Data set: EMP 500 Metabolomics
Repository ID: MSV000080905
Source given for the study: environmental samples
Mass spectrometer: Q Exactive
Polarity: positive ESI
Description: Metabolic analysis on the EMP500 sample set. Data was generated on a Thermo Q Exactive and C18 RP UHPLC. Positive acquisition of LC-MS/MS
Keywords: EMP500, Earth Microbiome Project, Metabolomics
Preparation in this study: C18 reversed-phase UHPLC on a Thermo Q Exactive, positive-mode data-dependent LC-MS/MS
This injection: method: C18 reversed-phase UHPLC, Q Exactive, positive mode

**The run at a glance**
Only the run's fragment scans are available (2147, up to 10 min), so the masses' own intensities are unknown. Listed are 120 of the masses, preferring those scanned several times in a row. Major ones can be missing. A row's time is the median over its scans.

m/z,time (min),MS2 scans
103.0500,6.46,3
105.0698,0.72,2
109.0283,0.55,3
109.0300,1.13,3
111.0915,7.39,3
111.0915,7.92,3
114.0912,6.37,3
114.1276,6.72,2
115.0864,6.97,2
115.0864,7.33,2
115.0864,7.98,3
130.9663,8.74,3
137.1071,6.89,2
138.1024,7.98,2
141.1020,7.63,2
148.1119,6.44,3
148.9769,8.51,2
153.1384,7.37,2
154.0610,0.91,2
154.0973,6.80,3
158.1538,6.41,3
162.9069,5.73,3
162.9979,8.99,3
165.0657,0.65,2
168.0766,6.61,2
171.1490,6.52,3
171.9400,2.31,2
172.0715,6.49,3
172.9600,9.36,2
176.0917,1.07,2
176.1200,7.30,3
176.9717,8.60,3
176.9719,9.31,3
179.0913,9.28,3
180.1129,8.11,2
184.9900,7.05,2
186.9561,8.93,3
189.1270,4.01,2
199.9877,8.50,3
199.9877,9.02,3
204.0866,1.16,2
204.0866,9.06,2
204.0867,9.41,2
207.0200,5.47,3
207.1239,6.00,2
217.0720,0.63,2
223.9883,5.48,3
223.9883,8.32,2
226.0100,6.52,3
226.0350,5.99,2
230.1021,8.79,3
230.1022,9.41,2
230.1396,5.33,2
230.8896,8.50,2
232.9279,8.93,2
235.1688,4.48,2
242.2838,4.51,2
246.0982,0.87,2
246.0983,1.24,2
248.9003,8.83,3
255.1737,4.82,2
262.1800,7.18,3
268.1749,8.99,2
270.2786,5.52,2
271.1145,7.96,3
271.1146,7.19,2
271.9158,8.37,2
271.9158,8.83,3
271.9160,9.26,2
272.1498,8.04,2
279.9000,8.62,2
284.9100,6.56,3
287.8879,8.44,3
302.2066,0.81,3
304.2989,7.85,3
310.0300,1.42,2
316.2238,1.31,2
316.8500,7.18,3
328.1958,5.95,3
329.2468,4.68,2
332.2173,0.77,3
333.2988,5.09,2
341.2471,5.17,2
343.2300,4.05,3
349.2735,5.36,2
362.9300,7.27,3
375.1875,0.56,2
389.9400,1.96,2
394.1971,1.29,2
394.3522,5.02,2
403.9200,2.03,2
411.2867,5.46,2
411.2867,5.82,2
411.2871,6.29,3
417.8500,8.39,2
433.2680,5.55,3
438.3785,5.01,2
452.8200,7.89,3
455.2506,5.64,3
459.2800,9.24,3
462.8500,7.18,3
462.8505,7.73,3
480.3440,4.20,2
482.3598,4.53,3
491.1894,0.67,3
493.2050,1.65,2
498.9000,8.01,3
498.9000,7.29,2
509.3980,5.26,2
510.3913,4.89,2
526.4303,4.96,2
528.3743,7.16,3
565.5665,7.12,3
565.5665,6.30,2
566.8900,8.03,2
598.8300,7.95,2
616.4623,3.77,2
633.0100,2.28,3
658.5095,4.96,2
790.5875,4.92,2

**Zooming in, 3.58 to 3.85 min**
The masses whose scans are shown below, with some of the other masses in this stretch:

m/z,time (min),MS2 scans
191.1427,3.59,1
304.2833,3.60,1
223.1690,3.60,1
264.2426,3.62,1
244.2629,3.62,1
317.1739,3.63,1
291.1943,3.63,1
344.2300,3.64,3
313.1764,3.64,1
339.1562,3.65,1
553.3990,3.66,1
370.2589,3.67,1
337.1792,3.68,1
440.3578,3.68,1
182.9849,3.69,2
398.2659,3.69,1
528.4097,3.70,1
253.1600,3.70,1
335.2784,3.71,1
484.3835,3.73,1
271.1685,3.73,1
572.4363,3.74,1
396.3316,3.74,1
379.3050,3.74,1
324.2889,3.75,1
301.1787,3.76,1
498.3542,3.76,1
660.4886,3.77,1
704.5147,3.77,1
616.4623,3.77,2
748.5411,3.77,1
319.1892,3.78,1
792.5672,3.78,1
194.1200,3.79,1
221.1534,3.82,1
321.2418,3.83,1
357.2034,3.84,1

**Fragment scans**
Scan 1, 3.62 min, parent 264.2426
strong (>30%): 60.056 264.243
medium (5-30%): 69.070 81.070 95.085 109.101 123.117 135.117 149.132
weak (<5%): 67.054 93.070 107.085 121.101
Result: Tentatively 2-[(2E,6E)-3,7,11-trimethyldodeca-2,6,10-trienyl]guanidine, CC(C)=CCCC(C)=CCCC(C)=CCN=C(N)N (C16H29N3, [M+H]+).
Possible structures for C16H29N3 [M+H]+ (probability): 2-[(2E,6E)-3,7,11-trimethyldodeca-2,6,10-trienyl]guanidine, CC(C)=CCCC(C)=CCCC(C)=CCN=C(N)N (64%); none of these (36%)
Fragment ions: m/z 69.070 C5H9+; m/z 81.070 C6H9+; m/z 93.070 C7H9+; m/z 95.085 C7H11+; m/z 107.085 C8H11+; m/z 109.101 C8H13+; m/z 123.117 C9H15+; m/z 135.117 C10H15+; m/z 149.132 C11H17+; m/z 264.243 C16H30N3+ precursor

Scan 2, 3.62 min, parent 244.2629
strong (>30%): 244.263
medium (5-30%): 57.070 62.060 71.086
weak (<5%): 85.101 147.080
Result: The ion is C15H34NO+.
Fragment ions: m/z 57.070 C4H9+; m/z 62.060 C2H8NO+; m/z 71.086 C5H11+; m/z 85.101 C6H13+; m/z 244.263 C15H34NO+ precursor

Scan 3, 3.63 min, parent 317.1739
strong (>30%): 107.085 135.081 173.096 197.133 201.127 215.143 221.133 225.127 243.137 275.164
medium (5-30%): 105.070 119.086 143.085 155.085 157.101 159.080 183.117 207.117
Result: The ion is C19H25O4+.
Fragment ions: m/z 105.070 C8H9+; m/z 107.085 C8H11+; m/z 119.086 C9H11+; m/z 135.081 C9H11O+; m/z 143.085 C11H11+; m/z 155.085 C12H11+; m/z 157.101 C12H13+; m/z 159.080 C11H11O+; m/z 173.096 C12H13O+; m/z 183.117 C14H15+; m/z 197.133 C15H17+; m/z 201.127 C14H17O+; m/z 207.117 C16H15+; m/z 215.143 C15H19O+; m/z 221.133 C17H17+; m/z 225.127 C16H17O+ (C3H8O3 lost); m/z 243.137 C16H19O2+ (C3H6O2 lost); m/z 275.164 C17H23O3+ (C2H2O lost)

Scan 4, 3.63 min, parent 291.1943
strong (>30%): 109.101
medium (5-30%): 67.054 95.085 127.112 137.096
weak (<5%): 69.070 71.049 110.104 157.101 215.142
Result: The ion is C18H27O3+.
Fragment ions: m/z 67.054 C5H7+; m/z 71.049 C4H7O+; m/z 95.085 C7H11+; m/z 109.101 C8H13+; m/z 127.112 C8H15O+; m/z 137.096 C9H13O+

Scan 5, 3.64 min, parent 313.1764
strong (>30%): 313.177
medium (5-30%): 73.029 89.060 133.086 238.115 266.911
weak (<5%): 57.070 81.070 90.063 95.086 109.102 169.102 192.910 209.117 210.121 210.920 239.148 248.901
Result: Small ions: 133.086 C6H13O3+, 109.102 C8H13+, 95.086 C7H11+, 89.060 C4H9O2+, 81.070 C6H9+, 73.029 C3H5O2+, 57.070 C4H9+. Often a marker: 133.086 (polyethylene glycol unit), 89.060 (polyethylene glycol unit); isomers are possible. No formula scored well. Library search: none.

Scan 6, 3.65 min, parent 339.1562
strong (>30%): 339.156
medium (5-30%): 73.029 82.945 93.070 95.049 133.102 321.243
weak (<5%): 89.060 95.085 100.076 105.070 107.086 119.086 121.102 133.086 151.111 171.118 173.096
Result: Tentative composition C19H24NaO4+.
Possible structures for C19H24O4 [M+Na]+ (probability): CC12CCC(=O)C=C1C(=O)CC1C2CCC2(C)C(=O)CCC12O (12%); CC12CC(=O)C3C(CCC4=CC(=O)CCC43C)C1CC(O)C2=O (5%); none of these (83%)
Fragment ions: m/z 73.029 C3H5O2+; m/z 93.070 C7H9+; m/z 95.049 C6H7O+; m/z 95.085 C7H11+; m/z 105.070 C8H9+; m/z 107.086 C8H11+; m/z 119.086 C9H11+; m/z 121.102 C9H13+; m/z 133.102 C10H13+; m/z 151.111 C10H15O+; m/z 171.118 C13H15+; m/z 173.096 C12H13O+; m/z 339.156 C19H24NaO4+ precursor

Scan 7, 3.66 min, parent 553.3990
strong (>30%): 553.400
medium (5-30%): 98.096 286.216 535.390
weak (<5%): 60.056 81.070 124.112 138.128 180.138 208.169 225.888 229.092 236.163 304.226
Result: Ion C34H53N2O4+, likely [M+H]+ of C34H52N2O4; structure open.
Fragment ions: m/z 81.070 C6H9+; m/z 98.096 C6H12N+; m/z 124.112 C8H14N+; m/z 138.128 C9H16N+; m/z 180.138 C11H18NO+; m/z 208.169 C13H22NO+; m/z 286.216 C19H28NO+; m/z 304.226 C19H30NO2+; m/z 535.390 C34H51N2O3+ (H2O lost); m/z 553.400 C34H53N2O4+ precursor

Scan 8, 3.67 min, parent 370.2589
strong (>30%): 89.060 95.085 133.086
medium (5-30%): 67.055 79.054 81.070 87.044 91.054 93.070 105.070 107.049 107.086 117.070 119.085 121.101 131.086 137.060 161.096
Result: Tentative composition C20H36NO5+.
Fragment ions: m/z 67.055 C5H7+; m/z 79.054 C6H7+; m/z 81.070 C6H9+; m/z 87.044 C4H7O2+; m/z 91.054 C7H7+; m/z 93.070 C7H9+; m/z 95.085 C7H11+; m/z 105.070 C8H9+; m/z 107.049 C7H7O+; m/z 107.086 C8H11+; m/z 117.070 C9H9+; m/z 119.085 C9H11+; m/z 121.101 C9H13+; m/z 131.086 C10H11+; m/z 137.060 C8H9O2+; m/z 161.096 C11H13O+

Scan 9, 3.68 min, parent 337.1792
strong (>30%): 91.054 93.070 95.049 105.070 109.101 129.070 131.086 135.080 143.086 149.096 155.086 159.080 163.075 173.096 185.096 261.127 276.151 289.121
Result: Tentative composition C22H25O3+.
Fragment ions: m/z 91.054 C7H7+; m/z 93.070 C7H9+; m/z 95.049 C6H7O+; m/z 105.070 C8H9+; m/z 109.101 C8H13+; m/z 129.070 C10H9+; m/z 131.086 C10H11+; m/z 135.080 C9H11O+; m/z 143.086 C11H11+; m/z 149.096 C10H13O+; m/z 155.086 C12H11+; m/z 159.080 C11H11O+; m/z 163.075 C10H11O2+; m/z 173.096 C12H13O+; m/z 185.096 C13H13O+; m/z 261.127 C19H17O+ (C3H8O2 lost); m/z 276.151 C20H20O+•; m/z 289.121 C20H17O2+

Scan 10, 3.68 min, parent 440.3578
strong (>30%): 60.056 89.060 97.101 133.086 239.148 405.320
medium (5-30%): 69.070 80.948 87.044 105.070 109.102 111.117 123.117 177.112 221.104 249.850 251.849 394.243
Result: Ion C22H50NO7+, likely [M+NH4]+ of C22H46O7; structure open.
Fragment ions: m/z 69.070 C5H9+; m/z 87.044 C4H7O2+; m/z 89.060 C4H9O2+; m/z 97.101 C7H13+; m/z 105.070 C8H9+; m/z 109.102 C8H13+; m/z 111.117 C8H15+; m/z 123.117 C9H15+; m/z 133.086 C6H13O3+; m/z 177.112 C8H17O4+; m/z 239.148 C10H23O6+; m/z 405.320 C22H45O6+ (H2O + NH3 lost)

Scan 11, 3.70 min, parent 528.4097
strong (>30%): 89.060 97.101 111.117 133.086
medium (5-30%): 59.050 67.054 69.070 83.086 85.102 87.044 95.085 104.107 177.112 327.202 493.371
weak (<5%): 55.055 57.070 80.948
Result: The ion is C26H58NO9+.
Fragment ions: m/z 55.055 C4H7+; m/z 57.070 C4H9+; m/z 59.050 C3H7O+; m/z 67.054 C5H7+; m/z 69.070 C5H9+; m/z 83.086 C6H11+; m/z 85.102 C6H13+; m/z 87.044 C4H7O2+; m/z 89.060 C4H9O2+; m/z 95.085 C7H11+; m/z 97.101 C7H13+; m/z 111.117 C8H15+; m/z 133.086 C6H13O3+; m/z 177.112 C8H17O4+; m/z 327.202 C14H31O8+; m/z 493.371 C26H53O8+ (H2O + NH3 lost)

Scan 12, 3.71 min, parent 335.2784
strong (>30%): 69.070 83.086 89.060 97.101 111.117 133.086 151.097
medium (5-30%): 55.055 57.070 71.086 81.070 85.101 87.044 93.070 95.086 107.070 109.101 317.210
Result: Ion C18H39O5+, likely [M+H]+ of C18H38O5; structure open.
Possible structures for C18H38O5 [M+H]+ (probability): 12-[2-[2-(2-hydroxyethoxy)ethoxy]ethoxy]dodecan-1-ol, OCCCCCCCCCCCCOCCOCCOCCO (8%); 1-[2-[2-(2-hydroxyethoxy)ethoxy]ethoxy]dodecan-2-ol, CCCCCCCCCCC(O)COCCOCCOCCO (7%); CCCCCCCCCCCC(O)OCCOCCOCCO (in silico) (3%); none of these (82%)
Fragment ions: m/z 55.055 C4H7+; m/z 57.070 C4H9+; m/z 69.070 C5H9+; m/z 71.086 C5H11+; m/z 81.070 C6H9+; m/z 83.086 C6H11+; m/z 85.101 C6H13+; m/z 87.044 C4H7O2+; m/z 93.070 C7H9+; m/z 95.086 C7H11+; m/z 97.101 C7H13+; m/z 107.070 C4H11O3+; m/z 109.101 C8H13+; m/z 111.117 C8H15+; m/z 151.097 C6H15O4+

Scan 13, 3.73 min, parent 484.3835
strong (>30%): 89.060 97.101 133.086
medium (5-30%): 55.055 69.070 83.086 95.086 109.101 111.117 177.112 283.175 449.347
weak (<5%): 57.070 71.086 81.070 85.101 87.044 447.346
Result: Ion C24H54NO8+, likely [M+NH4]+ of C24H50O8; structure open.
Possible structures for C24H50O8 [M+NH4]+ (probability): CCCCCCCCCCC(O)COCCOCCOCCOCCOCCOCCO (48%); OCCCCCCCCCCCCOCCOCCOCCOCCOCCOCCO (4%); none of these (48%)
Fragment ions: m/z 55.055 C4H7+; m/z 57.070 C4H9+; m/z 69.070 C5H9+; m/z 71.086 C5H11+; m/z 83.086 C6H11+; m/z 85.101 C6H13+; m/z 87.044 C4H7O2+; m/z 89.060 C4H9O2+; m/z 95.086 C7H11+; m/z 97.101 C7H13+; m/z 109.101 C8H13+; m/z 111.117 C8H15+; m/z 133.086 C6H13O3+; m/z 177.112 C8H17O4+; m/z 283.175 C12H27O7+; m/z 449.347 C24H49O7+ (H2O + NH3 lost)

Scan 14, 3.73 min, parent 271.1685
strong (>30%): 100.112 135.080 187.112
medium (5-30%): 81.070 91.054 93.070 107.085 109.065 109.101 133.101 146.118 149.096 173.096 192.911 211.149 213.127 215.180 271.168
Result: The ion is C18H23O2+.
Possible structures for C18H22O2 [M+H]+ (probability): CC(=O)C=CC=C(C)C=Cc1c(C)cc(O)c(C)c1C (13%); CC(C=O)=CC=CC=C(C)C=CC=C1CCCC=C1O (4%); COc1cc(C)c(C=CC(C)=CC=CC=O)c(C)c1C (3%); none of these (80%)
Fragment ions: m/z 81.070 C6H9+; m/z 91.054 C7H7+; m/z 93.070 C7H9+; m/z 107.085 C8H11+; m/z 109.065 C7H9O+; m/z 109.101 C8H13+; m/z 133.101 C10H13+; m/z 135.080 C9H11O+; m/z 149.096 C10H13O+; m/z 173.096 C12H13O+ (C6H10O lost); m/z 187.112 C13H15O+ (C5H8O lost); m/z 211.149 C16H19+ (C2H4O2 lost); m/z 213.127 C15H17O+ (C3H6O lost); m/z 215.180 C16H23+ (C2O2 lost); m/z 271.168 C18H23O2+ precursor

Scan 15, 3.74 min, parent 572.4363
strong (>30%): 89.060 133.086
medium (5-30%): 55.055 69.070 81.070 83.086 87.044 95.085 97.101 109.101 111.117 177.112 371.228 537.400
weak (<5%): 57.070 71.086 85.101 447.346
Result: Ion C28H62NO10+, likely [M+NH4]+ of C28H58O10; structure open.
Possible structures for C28H58O10 [M+NH4]+ (probability): CCCCCCCCCCC(O)COCCOCCOCCOCCOCCOCCOCCOCCO (19%); OCCCCCCCCCCCCOCCOCCOCCOCCOCCOCCOCCOCCO (in silico) (11%); none of these (70%)
Fragment ions: m/z 55.055 C4H7+; m/z 57.070 C4H9+; m/z 69.070 C5H9+; m/z 81.070 C6H9+; m/z 83.086 C6H11+; m/z 87.044 C4H7O2+; m/z 89.060 C4H9O2+; m/z 95.085 C7H11+; m/z 97.101 C7H13+; m/z 109.101 C8H13+; m/z 111.117 C8H15+; m/z 133.086 C6H13O3+; m/z 177.112 C8H17O4+; m/z 371.228 C16H35O9+; m/z 537.400 C28H57O9+ (H2O + NH3 lost)

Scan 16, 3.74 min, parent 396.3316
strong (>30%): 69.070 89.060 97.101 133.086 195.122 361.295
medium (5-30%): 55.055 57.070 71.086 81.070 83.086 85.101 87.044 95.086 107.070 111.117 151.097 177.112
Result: Ion C20H46NO6+, likely [M+NH4]+ of C20H42O6; structure open.
Possible structures for C20H42O6 [M+NH4]+ (probability): CCCCCCCCCCC(O)COCCOCCOCCOCCO (23%); OCCCCCCCCCCCCOCCOCCOCCOCCO (6%); none of these (71%)
Fragment ions: m/z 55.055 C4H7+; m/z 57.070 C4H9+; m/z 69.070 C5H9+; m/z 71.086 C5H11+; m/z 81.070 C6H9+; m/z 83.086 C6H11+; m/z 85.101 C6H13+; m/z 87.044 C4H7O2+; m/z 89.060 C4H9O2+; m/z 95.086 C7H11+; m/z 97.101 C7H13+; m/z 107.070 C4H11O3+; m/z 111.117 C8H15+; m/z 133.086 C6H13O3+; m/z 151.097 C6H15O4+; m/z 177.112 C8H17O4+; m/z 195.122 C8H19O5+; m/z 361.295 C20H41O5+ (H2O + NH3 lost)

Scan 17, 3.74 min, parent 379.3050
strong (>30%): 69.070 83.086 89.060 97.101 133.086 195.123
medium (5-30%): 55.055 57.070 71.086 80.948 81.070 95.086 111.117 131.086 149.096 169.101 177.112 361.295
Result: Elutes with scan 16, and together they fit one molecule, C20H42O6, as [M+NH4]+ there and [M+H]+ here. So this ion is probably C20H43O6+.
Possible structures for C20H42O6 [M+H]+ (probability): OCCCCCCCCCCCCOCCOCCOCCOCCO (24%); none of these (76%)
Fragment ions: m/z 55.055 C4H7+; m/z 57.070 C4H9+; m/z 69.070 C5H9+; m/z 71.086 C5H11+; m/z 81.070 C6H9+; m/z 83.086 C6H11+; m/z 89.060 C4H9O2+; m/z 95.086 C7H11+; m/z 97.101 C7H13+; m/z 111.117 C8H15+; m/z 131.086 C10H11+; m/z 133.086 C6H13O3+; m/z 149.096 C10H13O+; m/z 177.112 C8H17O4+; m/z 195.123 C8H19O5+; m/z 361.295 C20H41O5+ (H2O lost)

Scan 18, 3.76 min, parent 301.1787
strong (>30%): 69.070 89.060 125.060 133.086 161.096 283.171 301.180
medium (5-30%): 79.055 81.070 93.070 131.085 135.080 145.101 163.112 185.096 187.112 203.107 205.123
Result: The ion is C19H25O3+.
Fragment ions: m/z 69.070 C5H9+; m/z 79.055 C6H7+; m/z 81.070 C6H9+; m/z 93.070 C7H9+; m/z 125.060 C7H9O2+; m/z 131.085 C10H11+; m/z 135.080 C9H11O+; m/z 145.101 C11H13+; m/z 161.096 C11H13O+; m/z 163.112 C11H15O+; m/z 185.096 C13H13O+; m/z 187.112 C13H15O+; m/z 203.107 C13H15O2+ (C6H10O lost); m/z 205.123 C13H17O2+ (C6H8O lost); m/z 301.180 C19H25O3+ precursor

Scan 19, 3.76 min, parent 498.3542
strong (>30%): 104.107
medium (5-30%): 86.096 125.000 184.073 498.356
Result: Ion C24H53NO7P+, likely [M+H]+ of C24H52NO7P; structure open. Class: Glycerophospholipids.
Fragment ions: m/z 86.096 C5H12N+; m/z 104.107 C5H14NO+; m/z 125.000 C2H6O4P+; m/z 184.073 C5H15NO4P+; m/z 498.356 C24H53NO7P+ precursor

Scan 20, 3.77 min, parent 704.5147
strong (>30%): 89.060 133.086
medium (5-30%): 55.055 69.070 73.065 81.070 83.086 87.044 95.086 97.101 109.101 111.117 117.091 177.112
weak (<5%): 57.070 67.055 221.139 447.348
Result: Ion C34H74NO13+, likely [M+NH4]+ of C34H70O13; structure open.
Possible structures for C34H70O13 [M+NH4]+ (probability): CCCCCCCCCCC(O)COCCOCCOCCOCCOCCOCCOCCOCCOCCOCCOCCO (8%); OCCCCCCCCCCCCOCCOCCOCCOCCOCCOCCOCCOCCOCCOCCOCCO (in silico) (6%); none of these (86%)
Fragment ions: m/z 55.055 C4H7+; m/z 57.070 C4H9+; m/z 67.055 C5H7+; m/z 69.070 C5H9+; m/z 73.065 C4H9O+; m/z 81.070 C6H9+; m/z 83.086 C6H11+; m/z 87.044 C4H7O2+; m/z 89.060 C4H9O2+; m/z 95.086 C7H11+; m/z 97.101 C7H13+; m/z 109.101 C8H13+; m/z 111.117 C8H15+; m/z 117.091 C6H13O2+; m/z 133.086 C6H13O3+; m/z 177.112 C8H17O4+; m/z 221.139 C10H21O5+

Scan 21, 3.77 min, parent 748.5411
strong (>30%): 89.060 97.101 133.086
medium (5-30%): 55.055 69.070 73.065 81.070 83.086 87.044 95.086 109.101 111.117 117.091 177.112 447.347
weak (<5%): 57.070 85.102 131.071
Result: Ion C36H78NO14+, likely [M+NH4]+ of C36H74O14; structure open. Class: Organooxygen compounds.
Fragment ions: m/z 55.055 C4H7+; m/z 57.070 C4H9+; m/z 69.070 C5H9+; m/z 73.065 C4H9O+; m/z 81.070 C6H9+; m/z 83.086 C6H11+; m/z 85.102 C6H13+; m/z 87.044 C4H7O2+; m/z 89.060 C4H9O2+; m/z 95.086 C7H11+; m/z 97.101 C7H13+; m/z 109.101 C8H13+; m/z 111.117 C8H15+; m/z 117.091 C6H13O2+; m/z 131.071 C6H11O3+; m/z 133.086 C6H13O3+; m/z 177.112 C8H17O4+

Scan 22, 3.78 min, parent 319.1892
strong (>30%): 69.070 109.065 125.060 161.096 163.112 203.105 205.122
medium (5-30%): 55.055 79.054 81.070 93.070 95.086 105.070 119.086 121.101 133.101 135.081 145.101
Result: The ion is C19H27O4+.
Fragment ions: m/z 55.055 C4H7+; m/z 69.070 C5H9+; m/z 79.054 C6H7+; m/z 81.070 C6H9+; m/z 93.070 C7H9+; m/z 95.086 C7H11+; m/z 105.070 C8H9+; m/z 109.065 C7H9O+; m/z 119.086 C9H11+; m/z 121.101 C9H13+; m/z 125.060 C7H9O2+; m/z 133.101 C10H13+; m/z 135.081 C9H11O+; m/z 145.101 C11H13+; m/z 161.096 C11H13O+; m/z 163.112 C11H15O+; m/z 205.122 C13H17O2+

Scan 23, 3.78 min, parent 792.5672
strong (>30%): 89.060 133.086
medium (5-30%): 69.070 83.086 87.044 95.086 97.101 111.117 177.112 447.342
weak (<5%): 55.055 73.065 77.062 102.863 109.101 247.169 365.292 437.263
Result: Small ions: 133.086 C6H13O3+, 111.117 C8H15+, 97.101 C7H13+, 95.086 C7H11+, 89.060 C4H9O2+, 87.044 C4H7O2+, 83.086 C6H11+, 69.070 C5H9+. Often a marker: 133.086 (polyethylene glycol unit), 89.060 (polyethylene glycol unit); isomers are possible. No formula scored well. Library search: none.

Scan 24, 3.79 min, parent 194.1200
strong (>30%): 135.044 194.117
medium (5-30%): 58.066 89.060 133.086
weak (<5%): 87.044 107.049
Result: Ion C11H16NO2+, likely [M+H]+ of C11H15NO2; structure open.
Possible structures for C11H15NO2 [M+H]+ (probability): Butyl 4-aminobenzoate, CCCCOC(=O)c1ccc(N)cc1 (20%); pentyl pyridine-4-carboxylate, CCCCCOC(=O)c1ccncc1 (4%); none of these (76%)
Fragment ions: m/z 58.066 C3H8N+; m/z 87.044 C4H7O2+; m/z 107.049 C7H7O+ (C4H9NO lost); m/z 135.044 C8H7O2+ (C3H9N lost); m/z 194.117 C11H16NO2+ precursor

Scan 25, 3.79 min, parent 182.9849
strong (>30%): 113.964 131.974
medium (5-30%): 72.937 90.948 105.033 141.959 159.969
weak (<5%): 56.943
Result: Reads as inorganic or metal-containing ion.

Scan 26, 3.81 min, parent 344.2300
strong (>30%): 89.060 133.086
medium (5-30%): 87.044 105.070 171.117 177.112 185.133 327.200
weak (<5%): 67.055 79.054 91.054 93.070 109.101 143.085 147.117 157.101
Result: Tentative composition C22H31O3+. What was isolated is the M+1 isotope of that ion.

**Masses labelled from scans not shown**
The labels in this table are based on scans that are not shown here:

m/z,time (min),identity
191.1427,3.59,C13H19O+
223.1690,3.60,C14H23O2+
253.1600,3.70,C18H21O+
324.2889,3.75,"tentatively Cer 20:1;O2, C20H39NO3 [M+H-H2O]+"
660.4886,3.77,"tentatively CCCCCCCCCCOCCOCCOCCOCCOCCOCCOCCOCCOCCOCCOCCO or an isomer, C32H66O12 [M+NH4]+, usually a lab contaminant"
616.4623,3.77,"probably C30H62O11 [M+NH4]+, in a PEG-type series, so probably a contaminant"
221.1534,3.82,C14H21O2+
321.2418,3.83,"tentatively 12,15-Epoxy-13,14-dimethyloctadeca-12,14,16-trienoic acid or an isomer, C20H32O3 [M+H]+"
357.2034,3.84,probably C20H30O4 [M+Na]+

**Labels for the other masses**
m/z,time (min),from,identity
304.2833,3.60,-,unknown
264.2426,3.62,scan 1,"tentatively 2-[(2E,6E)-3,7,11-trimethyldodeca-2,6,10-trienyl]guanidine, C16H29N3 [M+H]+"
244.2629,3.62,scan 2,C15H34NO+
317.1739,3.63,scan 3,C19H25O4+
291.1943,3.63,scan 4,C18H27O3+
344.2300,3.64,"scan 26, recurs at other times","perhaps an isotope peak of C22H31O3+ (perhaps background, or a peak's tail)"
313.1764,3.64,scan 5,unknown
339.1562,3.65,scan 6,tentatively C19H24NaO4+
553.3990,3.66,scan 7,probably C34H52N2O4 [M+H]+
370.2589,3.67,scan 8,tentatively C20H36NO5+
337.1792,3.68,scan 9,tentatively C22H25O3+
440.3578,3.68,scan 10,"probably C22H46O7 [M+NH4]+, in a PEG-type series, so probably a contaminant"
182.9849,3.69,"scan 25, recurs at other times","probably an inorganic or metal-containing ion (perhaps background, or a peak's tail)"
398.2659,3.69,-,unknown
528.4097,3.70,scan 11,"C26H58NO9+, in a PEG-type series, so probably a contaminant"
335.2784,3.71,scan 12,probably C18H38O5 [M+H]+
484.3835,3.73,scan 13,"probably C24H50O8 [M+NH4]+, in a PEG-type series, so probably a contaminant"
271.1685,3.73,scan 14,C18H23O2+
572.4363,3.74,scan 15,"probably C28H58O10 [M+NH4]+, in a PEG-type series, so probably a contaminant"
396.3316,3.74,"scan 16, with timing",probably [M+NH4]+ of the molecule that gives 379.3050 (C20H42O6)
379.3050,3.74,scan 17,probably C20H42O6 [M+H]+
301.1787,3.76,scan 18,C19H25O3+
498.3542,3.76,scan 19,probably C24H52NO7P [M+H]+
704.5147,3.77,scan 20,"probably C34H70O13 [M+NH4]+, in a PEG-type series, so probably a contaminant"
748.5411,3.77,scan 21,"probably C36H74O14 [M+NH4]+, in a PEG-type series, so probably a contaminant"
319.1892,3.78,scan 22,C19H27O4+
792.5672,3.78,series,"probably an ethoxylated polymer, one of a series 44.026 Da apart in neutral mass"
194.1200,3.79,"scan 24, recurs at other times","probably C11H15NO2 [M+H]+ (perhaps background, or a peak's tail)"

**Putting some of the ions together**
- At 3.74 min, 2 masses probably come from one molecule, C20H42O6: 379.3050 [M+H]+ and 396.3316 [M+NH4]+.